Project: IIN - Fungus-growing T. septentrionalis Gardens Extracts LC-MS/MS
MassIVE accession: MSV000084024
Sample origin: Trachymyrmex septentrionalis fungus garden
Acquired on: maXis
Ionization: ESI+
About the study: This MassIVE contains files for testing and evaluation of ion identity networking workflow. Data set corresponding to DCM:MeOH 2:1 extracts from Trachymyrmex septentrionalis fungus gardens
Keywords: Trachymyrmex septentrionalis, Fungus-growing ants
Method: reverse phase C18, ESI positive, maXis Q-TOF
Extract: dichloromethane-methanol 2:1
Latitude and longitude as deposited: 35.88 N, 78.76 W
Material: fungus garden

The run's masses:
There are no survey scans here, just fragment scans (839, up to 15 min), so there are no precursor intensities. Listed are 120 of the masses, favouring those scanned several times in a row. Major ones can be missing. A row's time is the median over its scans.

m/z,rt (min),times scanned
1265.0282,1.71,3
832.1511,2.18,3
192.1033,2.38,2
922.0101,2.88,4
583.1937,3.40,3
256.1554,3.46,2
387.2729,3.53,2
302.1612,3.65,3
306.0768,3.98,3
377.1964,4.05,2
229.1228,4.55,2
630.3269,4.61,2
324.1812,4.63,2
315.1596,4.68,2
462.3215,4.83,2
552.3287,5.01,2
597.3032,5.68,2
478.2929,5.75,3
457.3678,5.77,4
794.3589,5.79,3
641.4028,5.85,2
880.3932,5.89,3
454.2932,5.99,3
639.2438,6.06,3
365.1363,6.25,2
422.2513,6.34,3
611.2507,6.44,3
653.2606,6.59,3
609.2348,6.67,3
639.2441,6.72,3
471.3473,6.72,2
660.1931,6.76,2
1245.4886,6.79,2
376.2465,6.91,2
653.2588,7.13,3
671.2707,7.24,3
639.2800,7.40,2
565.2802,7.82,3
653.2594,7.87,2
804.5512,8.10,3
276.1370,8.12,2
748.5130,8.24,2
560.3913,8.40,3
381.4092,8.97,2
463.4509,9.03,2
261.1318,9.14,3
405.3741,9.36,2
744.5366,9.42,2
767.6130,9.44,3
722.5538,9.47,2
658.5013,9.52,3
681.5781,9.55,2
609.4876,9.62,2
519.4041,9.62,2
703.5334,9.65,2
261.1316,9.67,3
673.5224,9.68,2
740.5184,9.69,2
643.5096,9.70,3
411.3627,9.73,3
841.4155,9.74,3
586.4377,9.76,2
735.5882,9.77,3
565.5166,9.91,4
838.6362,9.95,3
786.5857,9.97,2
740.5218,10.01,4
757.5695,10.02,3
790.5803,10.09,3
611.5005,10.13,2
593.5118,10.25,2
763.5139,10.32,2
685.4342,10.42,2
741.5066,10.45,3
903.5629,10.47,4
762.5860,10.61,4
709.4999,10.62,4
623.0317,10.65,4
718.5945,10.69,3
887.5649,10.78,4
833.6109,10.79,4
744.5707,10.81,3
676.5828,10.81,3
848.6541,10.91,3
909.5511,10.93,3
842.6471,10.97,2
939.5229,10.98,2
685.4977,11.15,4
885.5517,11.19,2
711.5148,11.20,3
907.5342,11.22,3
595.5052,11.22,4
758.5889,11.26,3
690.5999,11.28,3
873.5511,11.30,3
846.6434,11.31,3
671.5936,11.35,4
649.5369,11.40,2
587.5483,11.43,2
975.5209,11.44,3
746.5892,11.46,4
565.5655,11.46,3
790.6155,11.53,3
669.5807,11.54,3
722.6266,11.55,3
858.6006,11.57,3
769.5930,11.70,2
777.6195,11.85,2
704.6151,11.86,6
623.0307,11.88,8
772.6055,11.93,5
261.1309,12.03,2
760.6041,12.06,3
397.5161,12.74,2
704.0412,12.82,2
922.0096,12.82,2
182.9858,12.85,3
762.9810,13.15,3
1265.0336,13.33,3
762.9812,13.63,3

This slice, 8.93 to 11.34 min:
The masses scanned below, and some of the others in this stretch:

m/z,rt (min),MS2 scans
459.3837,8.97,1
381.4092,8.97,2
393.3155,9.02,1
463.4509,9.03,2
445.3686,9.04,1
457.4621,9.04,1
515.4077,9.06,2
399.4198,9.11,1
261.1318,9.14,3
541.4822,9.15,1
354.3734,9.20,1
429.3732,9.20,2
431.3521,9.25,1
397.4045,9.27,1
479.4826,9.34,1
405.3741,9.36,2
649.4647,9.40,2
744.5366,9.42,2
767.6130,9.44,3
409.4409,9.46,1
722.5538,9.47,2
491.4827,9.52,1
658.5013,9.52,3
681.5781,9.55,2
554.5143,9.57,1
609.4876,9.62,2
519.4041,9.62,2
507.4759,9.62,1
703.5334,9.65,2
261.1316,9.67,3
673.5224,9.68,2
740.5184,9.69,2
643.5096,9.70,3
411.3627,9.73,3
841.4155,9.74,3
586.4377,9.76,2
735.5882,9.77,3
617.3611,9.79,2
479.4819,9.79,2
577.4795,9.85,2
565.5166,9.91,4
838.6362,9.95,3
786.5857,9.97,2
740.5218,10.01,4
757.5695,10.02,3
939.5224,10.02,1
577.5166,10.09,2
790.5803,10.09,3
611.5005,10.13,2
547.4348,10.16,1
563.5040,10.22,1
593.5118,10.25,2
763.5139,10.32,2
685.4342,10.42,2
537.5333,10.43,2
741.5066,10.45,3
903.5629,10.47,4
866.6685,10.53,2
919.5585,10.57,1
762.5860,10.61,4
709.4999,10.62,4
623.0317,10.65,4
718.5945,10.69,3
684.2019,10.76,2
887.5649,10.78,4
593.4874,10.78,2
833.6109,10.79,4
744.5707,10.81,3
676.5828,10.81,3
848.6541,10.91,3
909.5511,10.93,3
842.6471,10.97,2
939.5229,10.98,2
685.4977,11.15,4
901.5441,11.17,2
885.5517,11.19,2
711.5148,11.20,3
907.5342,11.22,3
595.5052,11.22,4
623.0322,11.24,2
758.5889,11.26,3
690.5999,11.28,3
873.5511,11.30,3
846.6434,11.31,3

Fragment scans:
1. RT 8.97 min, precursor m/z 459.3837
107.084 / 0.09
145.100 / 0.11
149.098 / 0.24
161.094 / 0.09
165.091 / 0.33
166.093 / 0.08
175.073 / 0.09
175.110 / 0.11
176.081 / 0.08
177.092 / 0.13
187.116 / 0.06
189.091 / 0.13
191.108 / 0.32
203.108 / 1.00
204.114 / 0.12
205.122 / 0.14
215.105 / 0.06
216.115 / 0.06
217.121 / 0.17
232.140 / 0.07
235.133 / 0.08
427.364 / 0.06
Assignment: Ion formula C30H51O3+; adduct and structure open. A better scan would help confirm this.

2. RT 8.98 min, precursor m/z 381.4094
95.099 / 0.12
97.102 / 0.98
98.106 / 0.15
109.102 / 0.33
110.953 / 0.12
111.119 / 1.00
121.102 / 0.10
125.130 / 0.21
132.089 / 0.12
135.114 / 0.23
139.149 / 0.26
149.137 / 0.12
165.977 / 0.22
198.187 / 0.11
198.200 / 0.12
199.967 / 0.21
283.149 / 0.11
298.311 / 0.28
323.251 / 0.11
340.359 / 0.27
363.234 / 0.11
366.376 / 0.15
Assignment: Low-mass fragments fit 139.149 C10H19+, 121.102 C9H13+, 109.102 C8H13+, 97.102 C7H13+. Formula: undetermined. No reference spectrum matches.

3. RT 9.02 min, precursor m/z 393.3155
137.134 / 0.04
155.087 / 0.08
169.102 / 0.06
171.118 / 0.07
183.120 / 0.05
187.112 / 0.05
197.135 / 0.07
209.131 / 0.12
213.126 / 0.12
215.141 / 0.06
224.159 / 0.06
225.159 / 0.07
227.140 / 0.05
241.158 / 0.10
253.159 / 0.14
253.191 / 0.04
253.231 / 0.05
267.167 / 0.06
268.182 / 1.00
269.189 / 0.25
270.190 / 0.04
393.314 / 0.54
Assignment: Tentative formulas, best first: C28H41O+ 0.74. Under C28H41O+: assigned product ions: 269.189 C19H25O+, 253.159 C18H21O+, 241.158 C17H21O+, 215.141 C15H19O+, 213.126 C15H17O+, 209.131 C16H17+, 187.112 C13H15O+, 171.118 C13H15+, 169.102 C13H13+, 137.134 C10H17+. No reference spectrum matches.

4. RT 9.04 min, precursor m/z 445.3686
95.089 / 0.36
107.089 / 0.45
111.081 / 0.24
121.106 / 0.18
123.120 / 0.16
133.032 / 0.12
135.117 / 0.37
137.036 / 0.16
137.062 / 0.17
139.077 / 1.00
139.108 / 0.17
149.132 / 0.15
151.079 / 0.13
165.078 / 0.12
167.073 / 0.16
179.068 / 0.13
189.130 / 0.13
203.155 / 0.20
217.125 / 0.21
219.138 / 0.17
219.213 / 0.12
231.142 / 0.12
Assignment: Low-mass fragments fit 135.117 C10H15+. Formula: undetermined. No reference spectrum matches.

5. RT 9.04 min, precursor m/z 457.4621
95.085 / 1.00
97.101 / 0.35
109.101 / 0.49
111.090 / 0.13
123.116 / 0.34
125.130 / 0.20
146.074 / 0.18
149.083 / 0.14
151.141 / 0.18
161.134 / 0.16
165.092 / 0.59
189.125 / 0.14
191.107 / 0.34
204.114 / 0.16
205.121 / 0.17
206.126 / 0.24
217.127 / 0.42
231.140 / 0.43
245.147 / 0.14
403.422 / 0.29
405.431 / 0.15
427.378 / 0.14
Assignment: Low-mass fragments fit 109.101 C8H13+, 97.101 C7H13+, 95.085 C7H11+. Tentative formulas, best first: C29H61O3+ 0.45. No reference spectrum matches.

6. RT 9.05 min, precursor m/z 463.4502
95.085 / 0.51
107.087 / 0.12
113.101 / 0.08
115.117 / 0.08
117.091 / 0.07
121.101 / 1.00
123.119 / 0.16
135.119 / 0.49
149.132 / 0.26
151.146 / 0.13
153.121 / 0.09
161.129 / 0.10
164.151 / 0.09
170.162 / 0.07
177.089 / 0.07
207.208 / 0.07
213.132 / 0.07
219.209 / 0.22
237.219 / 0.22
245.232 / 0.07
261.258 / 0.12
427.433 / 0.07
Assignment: Low-mass fragments fit 121.101 C9H13+, 95.085 C7H11+. Formula: undetermined. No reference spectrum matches.

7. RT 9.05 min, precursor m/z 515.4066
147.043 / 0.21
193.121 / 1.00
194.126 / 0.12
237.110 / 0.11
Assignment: Tentative composition C33H55O4+. A better scan would help confirm this. Confidence 0.83.
Annotated peaks:
  147.043: C9H7O2+
  193.121: C12H17O2+
  237.110: C13H17O4+

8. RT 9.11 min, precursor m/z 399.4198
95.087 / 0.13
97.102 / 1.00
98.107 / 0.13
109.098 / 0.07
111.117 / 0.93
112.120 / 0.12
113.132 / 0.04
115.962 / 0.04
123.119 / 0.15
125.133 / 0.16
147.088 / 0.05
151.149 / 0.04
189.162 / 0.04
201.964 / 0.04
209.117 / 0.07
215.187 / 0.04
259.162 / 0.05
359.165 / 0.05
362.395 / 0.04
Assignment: Tentative formulas, best first: C26H55O2+ 0.69. The first would be C26H54O2 as [M+H]+. Under C26H55O2+: peaks explained: 151.149 C11H19+, 125.133 C9H17+, 111.117 C8H15+, 97.102 C7H13+, 95.087 C7H11+. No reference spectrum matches.

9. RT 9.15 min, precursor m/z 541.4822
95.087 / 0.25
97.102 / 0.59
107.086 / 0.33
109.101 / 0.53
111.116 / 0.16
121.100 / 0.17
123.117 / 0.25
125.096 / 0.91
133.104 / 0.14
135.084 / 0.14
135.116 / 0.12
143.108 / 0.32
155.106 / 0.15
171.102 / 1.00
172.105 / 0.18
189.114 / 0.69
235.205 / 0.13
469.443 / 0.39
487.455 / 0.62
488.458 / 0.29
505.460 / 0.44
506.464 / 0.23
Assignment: Likely formula C33H64O5 ([M+H]+, ion C33H65O5+). Confidence 0.72.
Annotated peaks:
  97.102: C7H13+
  107.086: C8H11+
  109.101: C8H13+
  111.116: C8H15+
  121.100: C9H13+
  123.117: C9H15+
  125.096: C8H13O+
  135.116: C10H15+
  143.108: C8H15O2+
  155.106: C9H15O2+
  171.102: C9H15O3+
  189.114: C9H17O4+
  235.205: C16H27O+
  469.443: C33H57O+
  505.460: C33H61O3+ (loss of 2 H2O)
Possible structures for C33H64O5 [M+H]+ (probability):
  10% O=C(O)CCCCCCCC(=O)OCCCCCCCCCCCCCCCCCCCCCCCCO (in silico)
  90% something else

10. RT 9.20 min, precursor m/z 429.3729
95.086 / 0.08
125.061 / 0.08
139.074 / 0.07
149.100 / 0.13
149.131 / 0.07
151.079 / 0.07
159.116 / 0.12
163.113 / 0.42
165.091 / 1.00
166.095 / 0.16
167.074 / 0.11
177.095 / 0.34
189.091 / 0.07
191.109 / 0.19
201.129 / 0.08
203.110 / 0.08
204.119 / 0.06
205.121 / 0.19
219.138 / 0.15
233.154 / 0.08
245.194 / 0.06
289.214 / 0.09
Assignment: Ion formula C29H49O2+; adduct and structure open. Confidence 0.96.
Annotated peaks:
  95.086: C7H11+
  125.061: C7H9O2+
  139.074: C8H11O2+
  159.116: C12H15+
  163.113: C11H15O+
  165.091: C10H13O2+
  189.091: C12H13O2+
  205.121: C13H17O2+
  219.138: C14H19O2+
  233.154: C15H21O2+
  289.214: C19H29O2+

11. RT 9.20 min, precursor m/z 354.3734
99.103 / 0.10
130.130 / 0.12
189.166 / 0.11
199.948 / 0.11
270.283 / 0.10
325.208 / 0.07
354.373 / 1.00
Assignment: Tentative composition C23H48NO+. A better scan would help confirm this.

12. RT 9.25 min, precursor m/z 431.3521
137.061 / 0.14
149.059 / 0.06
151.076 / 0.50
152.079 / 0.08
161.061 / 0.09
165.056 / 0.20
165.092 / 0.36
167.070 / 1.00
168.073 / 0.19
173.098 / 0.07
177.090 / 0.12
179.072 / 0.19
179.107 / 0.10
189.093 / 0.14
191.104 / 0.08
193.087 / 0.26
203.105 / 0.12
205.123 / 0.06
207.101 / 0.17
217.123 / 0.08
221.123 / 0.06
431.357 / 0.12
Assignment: Tentative composition C28H47O3+. A better scan would help confirm this. Confidence 0.81.
Annotated peaks:
  137.061: C8H9O2+
  149.059: C9H9O2+
  151.076: C9H11O2+
  165.092: C10H13O2+
  167.070: C9H11O3+
  177.090: C11H13O2+
  179.107: C11H15O2+
  193.087: C11H13O3+
  203.105: C13H15O2+
  205.123: C13H17O2+
  207.101: C12H15O3+
  217.123: C14H17O2+

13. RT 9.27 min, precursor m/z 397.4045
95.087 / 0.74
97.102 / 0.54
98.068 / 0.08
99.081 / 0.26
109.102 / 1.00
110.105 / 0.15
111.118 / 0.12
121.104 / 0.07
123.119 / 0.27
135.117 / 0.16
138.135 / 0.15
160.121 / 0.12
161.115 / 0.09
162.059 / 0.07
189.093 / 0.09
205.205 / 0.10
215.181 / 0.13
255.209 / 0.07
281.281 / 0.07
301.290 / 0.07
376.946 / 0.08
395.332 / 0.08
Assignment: Tentative composition C26H53O2+. Confidence 0.85. Likely class: Fatty Acyls.
Annotated peaks:
  95.087: C7H11+
  97.102: C7H13+
  99.081: C6H11O+
  109.102: C8H13+
  111.118: C8H15+
  135.117: C10H15+
Possible structures for C26H52O2 [M+H]+ (probability):
  6% hexacosanoate, CCCCCCCCCCCCCCCCCCCCCCCCCC(=O)O
  4% hexacos-9-ene-1,26-diol, OCCCCCCCCC=CCCCCCCCCCCCCCCCCO
  3% Ethyl tetracosanoate, CCCCCCCCCCCCCCCCCCCCCCCC(=O)OCC
  87% something else

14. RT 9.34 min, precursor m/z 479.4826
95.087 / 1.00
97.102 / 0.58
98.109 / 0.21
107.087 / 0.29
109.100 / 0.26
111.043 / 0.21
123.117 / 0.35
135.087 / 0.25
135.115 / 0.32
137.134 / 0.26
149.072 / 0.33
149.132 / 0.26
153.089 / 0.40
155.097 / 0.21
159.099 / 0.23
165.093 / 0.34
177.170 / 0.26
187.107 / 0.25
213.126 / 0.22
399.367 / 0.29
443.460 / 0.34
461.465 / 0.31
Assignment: Losses from the precursor: 2 H2O to 443.460. Low-mass fragments fit 149.132 C11H17+, 137.134 C10H17+, 123.117 C9H15+, 97.102 C7H13+, 95.087 C7H11+. Formula: undetermined. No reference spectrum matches.

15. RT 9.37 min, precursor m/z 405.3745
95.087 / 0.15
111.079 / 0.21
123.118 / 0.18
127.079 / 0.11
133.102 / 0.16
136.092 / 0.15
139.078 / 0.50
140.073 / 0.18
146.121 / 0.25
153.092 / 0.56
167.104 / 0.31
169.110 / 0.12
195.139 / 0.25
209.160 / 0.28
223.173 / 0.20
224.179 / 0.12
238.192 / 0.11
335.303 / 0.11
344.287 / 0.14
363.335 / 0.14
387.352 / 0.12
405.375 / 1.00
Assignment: Low-mass fragments fit 133.102 C10H13+, 123.118 C9H15+. Formula: undetermined. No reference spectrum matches.

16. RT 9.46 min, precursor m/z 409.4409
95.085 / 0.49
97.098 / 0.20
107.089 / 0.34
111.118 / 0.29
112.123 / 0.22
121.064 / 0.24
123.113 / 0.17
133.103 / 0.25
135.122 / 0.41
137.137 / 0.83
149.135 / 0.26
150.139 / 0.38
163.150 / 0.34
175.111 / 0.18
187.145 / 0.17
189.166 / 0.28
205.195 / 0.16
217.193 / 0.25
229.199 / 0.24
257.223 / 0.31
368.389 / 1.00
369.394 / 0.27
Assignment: Low-mass fragments fit 111.118 C8H15+, 95.085 C7H11+. Formula: undetermined. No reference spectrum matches.

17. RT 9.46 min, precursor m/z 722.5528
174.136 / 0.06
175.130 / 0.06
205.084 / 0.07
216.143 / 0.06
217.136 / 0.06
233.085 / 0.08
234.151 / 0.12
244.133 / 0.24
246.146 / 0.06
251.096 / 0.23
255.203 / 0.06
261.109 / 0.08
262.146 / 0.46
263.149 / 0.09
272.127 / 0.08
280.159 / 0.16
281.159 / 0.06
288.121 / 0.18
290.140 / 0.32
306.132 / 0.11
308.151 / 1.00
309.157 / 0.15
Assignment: Tentative formulas, best first: C37H76N3O10+ 0.08. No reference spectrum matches.

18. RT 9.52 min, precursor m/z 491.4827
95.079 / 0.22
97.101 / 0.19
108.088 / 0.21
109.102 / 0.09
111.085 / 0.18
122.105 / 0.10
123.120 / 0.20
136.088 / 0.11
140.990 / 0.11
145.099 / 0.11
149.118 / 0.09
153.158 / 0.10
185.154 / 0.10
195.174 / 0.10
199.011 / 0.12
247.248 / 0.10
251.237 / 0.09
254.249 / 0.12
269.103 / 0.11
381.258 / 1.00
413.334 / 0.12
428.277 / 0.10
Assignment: Low-mass fragments fit 149.118 C7H17O3+, 109.102 C8H13+, 97.101 C7H13+. Formula: undetermined. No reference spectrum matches.

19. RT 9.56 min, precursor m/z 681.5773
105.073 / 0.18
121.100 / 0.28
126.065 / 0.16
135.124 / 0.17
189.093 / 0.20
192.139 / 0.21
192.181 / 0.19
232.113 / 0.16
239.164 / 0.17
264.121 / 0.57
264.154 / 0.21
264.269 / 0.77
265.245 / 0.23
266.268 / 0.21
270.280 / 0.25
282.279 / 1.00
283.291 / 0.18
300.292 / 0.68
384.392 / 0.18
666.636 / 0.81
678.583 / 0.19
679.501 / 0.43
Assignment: Tentative composition C40H77N2O6+.

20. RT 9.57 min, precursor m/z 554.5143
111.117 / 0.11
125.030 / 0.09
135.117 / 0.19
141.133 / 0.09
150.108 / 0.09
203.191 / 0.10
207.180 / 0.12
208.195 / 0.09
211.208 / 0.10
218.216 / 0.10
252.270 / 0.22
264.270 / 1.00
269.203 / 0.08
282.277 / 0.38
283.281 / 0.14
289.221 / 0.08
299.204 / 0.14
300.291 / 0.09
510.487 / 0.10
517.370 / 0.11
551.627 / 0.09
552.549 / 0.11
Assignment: A weak lead: Cer 34:1;O3, C34H67NO4, [M+H]+. Confidence 0.57.
Annotated peaks:
  111.117: C8H15+
  135.117: C10H15+
  252.270: C17H34N+
  264.270: C18H34N+
  282.277: C18H36NO+
  300.291: C18H38NO2+
  510.487: C32H64NO3+ (loss of C2H4O)

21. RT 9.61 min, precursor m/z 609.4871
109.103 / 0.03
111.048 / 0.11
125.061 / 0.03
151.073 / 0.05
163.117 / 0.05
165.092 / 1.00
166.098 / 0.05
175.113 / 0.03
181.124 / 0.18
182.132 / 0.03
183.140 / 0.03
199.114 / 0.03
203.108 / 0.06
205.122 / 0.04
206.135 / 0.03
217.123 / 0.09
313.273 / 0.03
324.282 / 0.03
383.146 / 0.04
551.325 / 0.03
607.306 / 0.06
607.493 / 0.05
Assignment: Ion formula C40H65O4+; adduct and structure open. Confidence 0.92.
Annotated peaks:
  165.092: C10H13O2+
  181.124: C11H17O2+
  203.108: C13H15O2+
  217.123: C14H17O2+

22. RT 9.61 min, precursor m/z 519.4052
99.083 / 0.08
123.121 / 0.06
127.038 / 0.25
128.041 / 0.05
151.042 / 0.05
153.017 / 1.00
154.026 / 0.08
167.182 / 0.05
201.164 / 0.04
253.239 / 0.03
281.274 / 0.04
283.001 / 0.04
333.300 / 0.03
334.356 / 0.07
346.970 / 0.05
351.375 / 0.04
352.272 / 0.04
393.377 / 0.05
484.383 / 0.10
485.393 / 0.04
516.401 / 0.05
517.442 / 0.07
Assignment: Tentative composition C32H55O5+. Confidence 0.56.
Annotated peaks:
  127.038: C6H7O3+
  153.017: C7H5O4+
Possible structures for C32H54O5 [M+H]+ (probability):
  15% 2,5,7-trihydroxy-2-tricosyl-3H-chromen-4-one, CCCCCCCCCCCCCCCCCCCCCCCC1(O)CC(=O)c2c(O)cc(O)cc2O1
  85% something else

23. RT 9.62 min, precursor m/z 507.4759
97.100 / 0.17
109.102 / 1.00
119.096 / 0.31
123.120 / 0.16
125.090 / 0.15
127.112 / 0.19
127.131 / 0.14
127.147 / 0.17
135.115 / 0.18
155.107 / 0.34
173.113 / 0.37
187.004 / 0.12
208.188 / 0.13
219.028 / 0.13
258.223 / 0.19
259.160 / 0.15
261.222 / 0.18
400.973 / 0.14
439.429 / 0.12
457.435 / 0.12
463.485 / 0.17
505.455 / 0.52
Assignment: Losses from the precursor: CO2 to 463.485. Low-mass fragments fit 127.147 C9H19+, 109.102 C8H13+, 97.100 C7H13+. Formula: undetermined. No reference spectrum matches.

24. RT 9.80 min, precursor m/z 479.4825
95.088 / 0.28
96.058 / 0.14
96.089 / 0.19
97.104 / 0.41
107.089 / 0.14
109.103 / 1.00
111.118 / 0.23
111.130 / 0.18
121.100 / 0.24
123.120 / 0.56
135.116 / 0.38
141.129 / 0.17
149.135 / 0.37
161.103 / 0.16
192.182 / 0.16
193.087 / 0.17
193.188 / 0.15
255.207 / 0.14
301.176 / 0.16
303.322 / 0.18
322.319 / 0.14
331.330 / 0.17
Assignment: Tentative composition C32H63O2+. A better scan would help confirm this. Some main peaks are unassigned, so the spectrum may be mixed.

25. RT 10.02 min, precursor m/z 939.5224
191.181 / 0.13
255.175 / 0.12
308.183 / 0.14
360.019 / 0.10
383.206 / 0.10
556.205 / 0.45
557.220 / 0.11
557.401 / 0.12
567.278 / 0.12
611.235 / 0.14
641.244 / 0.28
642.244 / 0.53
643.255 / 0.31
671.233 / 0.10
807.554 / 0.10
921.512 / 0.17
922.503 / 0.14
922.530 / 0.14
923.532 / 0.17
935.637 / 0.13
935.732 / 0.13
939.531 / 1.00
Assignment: Losses from the precursor: H2O to 921.512. Formula: undetermined. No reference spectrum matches.

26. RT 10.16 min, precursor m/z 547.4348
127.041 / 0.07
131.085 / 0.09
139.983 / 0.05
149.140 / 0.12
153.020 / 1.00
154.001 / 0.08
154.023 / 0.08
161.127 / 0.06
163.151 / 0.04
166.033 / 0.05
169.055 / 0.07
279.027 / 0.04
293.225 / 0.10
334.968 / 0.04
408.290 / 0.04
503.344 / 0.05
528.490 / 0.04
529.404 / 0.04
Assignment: Tentative composition C34H59O5+.

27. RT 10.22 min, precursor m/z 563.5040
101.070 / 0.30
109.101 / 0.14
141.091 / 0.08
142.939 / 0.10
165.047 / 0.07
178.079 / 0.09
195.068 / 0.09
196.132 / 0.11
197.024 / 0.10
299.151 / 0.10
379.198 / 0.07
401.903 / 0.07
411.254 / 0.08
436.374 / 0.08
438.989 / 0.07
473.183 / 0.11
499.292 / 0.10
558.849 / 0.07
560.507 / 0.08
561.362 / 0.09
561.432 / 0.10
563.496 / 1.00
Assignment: Low-mass fragments fit 109.101 C8H13+, 101.070 C4H9N2O+. Formula: undetermined. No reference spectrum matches.

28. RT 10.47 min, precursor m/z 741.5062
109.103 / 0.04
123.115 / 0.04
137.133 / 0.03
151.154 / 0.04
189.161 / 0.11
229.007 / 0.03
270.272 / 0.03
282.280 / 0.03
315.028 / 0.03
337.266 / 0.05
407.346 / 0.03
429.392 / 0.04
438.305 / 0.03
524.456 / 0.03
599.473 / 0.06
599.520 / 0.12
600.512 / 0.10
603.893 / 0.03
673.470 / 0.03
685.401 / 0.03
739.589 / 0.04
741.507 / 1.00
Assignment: Low-mass fragments fit 137.133 C10H17+. Formula: undetermined. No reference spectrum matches.

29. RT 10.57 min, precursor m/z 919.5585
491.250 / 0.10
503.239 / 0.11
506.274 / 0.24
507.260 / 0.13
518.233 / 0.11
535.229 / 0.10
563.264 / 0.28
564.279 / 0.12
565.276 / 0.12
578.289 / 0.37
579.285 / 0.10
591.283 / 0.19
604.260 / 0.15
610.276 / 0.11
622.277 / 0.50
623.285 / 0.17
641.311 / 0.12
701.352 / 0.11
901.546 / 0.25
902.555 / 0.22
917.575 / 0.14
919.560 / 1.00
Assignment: Losses from the precursor: H2O to 901.546. Formula: undetermined. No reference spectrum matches.

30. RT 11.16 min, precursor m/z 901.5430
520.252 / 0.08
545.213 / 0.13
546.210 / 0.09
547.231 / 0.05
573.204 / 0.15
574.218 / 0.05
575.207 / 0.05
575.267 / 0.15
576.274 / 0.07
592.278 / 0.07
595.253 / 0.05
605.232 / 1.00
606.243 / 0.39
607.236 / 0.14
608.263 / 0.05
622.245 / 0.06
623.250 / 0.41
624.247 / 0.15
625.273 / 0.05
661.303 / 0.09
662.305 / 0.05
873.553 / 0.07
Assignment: Likely formula C55H72N4O7 ([M+H]+, ion C55H73N4O7+). Confidence 0.80.
Annotated peaks:
  573.204: C35H29N2O6+
  574.218: C36H32NO6+
  575.267: C35H35N4O4+
  592.278: C36H38N3O5+
  595.253: C34H35N4O6+
  605.232: C36H33N2O7+
  608.263: C37H38NO7+
  623.250: C35H35N4O7+
  661.303: C39H41N4O6+
  662.305: C41H44NO7+
  873.553: C54H73N4O6+ (loss of CO)
Possible structures for C55H72N4O7 [M+H]+ (probability):
  27% C=Cc1c(C)c2cc3nc(c4c5[nH]c(cc6nc(cc1[nH]2)C(C=O)=C6CC)c(C)c5C(=O)C4(O)C(=O)OC)C(CCC(=O)OCC=C(C)CCCC(C)CCCC(C)CCCC(C)C)C3C
  4% C=CC1=C(C)C2=NC1=CC1=NC(=CC3=NC4=C(C5=NC(=C2)C(C)C5CCC(=O)OCC=C(C)CCCC(C)CCCC(C)CCCC(C)C)C2(C(=O)OC)OOC2(O)C4=C3C)C(CC)=C1C
  69% something else

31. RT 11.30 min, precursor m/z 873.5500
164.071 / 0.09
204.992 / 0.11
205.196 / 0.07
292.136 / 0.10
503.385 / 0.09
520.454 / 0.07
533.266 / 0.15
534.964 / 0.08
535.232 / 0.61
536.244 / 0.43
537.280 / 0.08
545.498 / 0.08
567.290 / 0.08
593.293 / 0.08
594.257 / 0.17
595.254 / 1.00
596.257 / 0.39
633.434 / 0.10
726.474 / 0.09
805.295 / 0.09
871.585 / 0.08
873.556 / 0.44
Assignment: Tentative composition C54H73N4O6+. Confidence 0.57. Likely class: Tetrapyrroles and derivatives.
Annotated peaks:
  164.071: C9H10NO2+
  205.196: C15H25+
  535.232: C32H31N4O4+
  536.244: C34H34NO5+
  537.280: C39H37O2+
  567.290: C40H39O3+
  593.293: C38H41O6+
  594.257: C35H36N3O6+
  595.254: C34H35N4O6+
  873.556: precursor
Possible structures for C54H72N4O6 [M+H]+ (probability):
  20% CCC1=C(C)c2cc3[nH]c(cc4nc(c5c6[nH]c(cc1n2)c(C)c6C(=O)C5C(=O)OC)C(CCC(=O)OCC=C(C)CCCC(C)CCCC(C)CCCC(C)C)C4C)c(C)c3C=O
  4% CCC1=C(C)c2cc3nc(cc4[nH]c(c5c6[nH]c(cc1n2)c(C)c6C(O)=C5C(=O)OC)C(CCC(=O)OCC=C(C)CCCC(C)CCCC(C)CCCC(C)C)C4C)C(C)=C3C=O
  4% CCC1=C(C)c2cc3[nH]c(cc4nc(c5c6[nH]c(cc1n2)c(C)c6C(O)=C5C(=O)OC)C(CCC(=O)OCC=C(C)CCCC(C)CCCC(C)CCCC(C)C)C4C)c(C)c3C=O
  72% something else

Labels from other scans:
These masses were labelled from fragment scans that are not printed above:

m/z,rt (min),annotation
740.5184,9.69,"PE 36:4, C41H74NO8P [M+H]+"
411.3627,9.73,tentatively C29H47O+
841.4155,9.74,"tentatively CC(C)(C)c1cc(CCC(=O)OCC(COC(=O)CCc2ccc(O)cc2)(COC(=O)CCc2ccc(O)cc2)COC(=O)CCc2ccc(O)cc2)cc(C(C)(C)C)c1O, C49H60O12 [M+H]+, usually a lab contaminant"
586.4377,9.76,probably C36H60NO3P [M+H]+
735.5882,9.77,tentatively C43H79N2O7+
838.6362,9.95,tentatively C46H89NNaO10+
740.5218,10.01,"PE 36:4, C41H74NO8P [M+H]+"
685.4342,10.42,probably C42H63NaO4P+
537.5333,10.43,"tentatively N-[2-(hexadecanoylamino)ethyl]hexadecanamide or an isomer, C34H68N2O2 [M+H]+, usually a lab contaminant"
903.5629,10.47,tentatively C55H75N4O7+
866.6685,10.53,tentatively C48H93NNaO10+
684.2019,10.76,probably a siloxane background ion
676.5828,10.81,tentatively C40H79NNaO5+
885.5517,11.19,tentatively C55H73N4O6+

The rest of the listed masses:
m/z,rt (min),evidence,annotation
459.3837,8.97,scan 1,probably C30H51O3+
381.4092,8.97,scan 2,unknown
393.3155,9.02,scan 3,unknown
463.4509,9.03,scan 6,unknown
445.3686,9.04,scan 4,unknown
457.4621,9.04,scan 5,unknown
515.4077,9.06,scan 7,tentatively C33H55O4+
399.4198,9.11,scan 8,unknown
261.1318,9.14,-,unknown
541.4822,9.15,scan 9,probably C33H64O5 [M+H]+
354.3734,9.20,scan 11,tentatively C23H48NO+
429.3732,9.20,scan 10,C29H49O2+
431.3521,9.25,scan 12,tentatively C28H47O3+
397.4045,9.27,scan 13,tentatively C26H53O2+
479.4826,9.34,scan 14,unknown
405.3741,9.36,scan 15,unknown
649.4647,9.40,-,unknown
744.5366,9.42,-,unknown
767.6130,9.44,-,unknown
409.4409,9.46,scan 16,unknown
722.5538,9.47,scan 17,unknown
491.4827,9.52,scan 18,unknown
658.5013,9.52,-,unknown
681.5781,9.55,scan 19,tentatively C40H77N2O6+
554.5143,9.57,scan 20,"tentatively Cer 34:1;O3, C34H67NO4 [M+H]+"
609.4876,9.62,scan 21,C40H65O4+
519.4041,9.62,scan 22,tentatively C32H55O5+
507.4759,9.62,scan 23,unknown
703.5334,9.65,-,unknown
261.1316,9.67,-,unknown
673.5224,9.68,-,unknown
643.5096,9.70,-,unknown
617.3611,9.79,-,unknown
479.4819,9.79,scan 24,tentatively C32H63O2+ (the spectrum may be mixed)
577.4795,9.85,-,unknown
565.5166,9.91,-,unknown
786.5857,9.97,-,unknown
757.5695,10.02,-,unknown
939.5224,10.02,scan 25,unknown
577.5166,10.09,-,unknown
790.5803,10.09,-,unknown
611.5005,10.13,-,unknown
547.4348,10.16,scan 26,tentatively C34H59O5+
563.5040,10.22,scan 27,unknown
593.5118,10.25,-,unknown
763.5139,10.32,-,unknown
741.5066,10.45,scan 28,unknown
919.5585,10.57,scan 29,unknown
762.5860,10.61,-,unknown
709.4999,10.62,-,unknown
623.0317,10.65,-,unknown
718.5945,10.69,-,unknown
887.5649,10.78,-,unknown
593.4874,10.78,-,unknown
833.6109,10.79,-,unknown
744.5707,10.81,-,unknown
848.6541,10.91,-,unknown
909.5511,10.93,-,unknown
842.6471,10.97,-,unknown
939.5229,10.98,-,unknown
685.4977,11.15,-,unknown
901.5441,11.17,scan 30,probably C55H72N4O7 [M+H]+
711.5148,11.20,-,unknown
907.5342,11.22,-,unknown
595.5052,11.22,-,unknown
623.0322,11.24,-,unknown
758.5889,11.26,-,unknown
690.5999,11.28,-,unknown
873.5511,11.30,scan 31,tentatively C54H73N4O6+
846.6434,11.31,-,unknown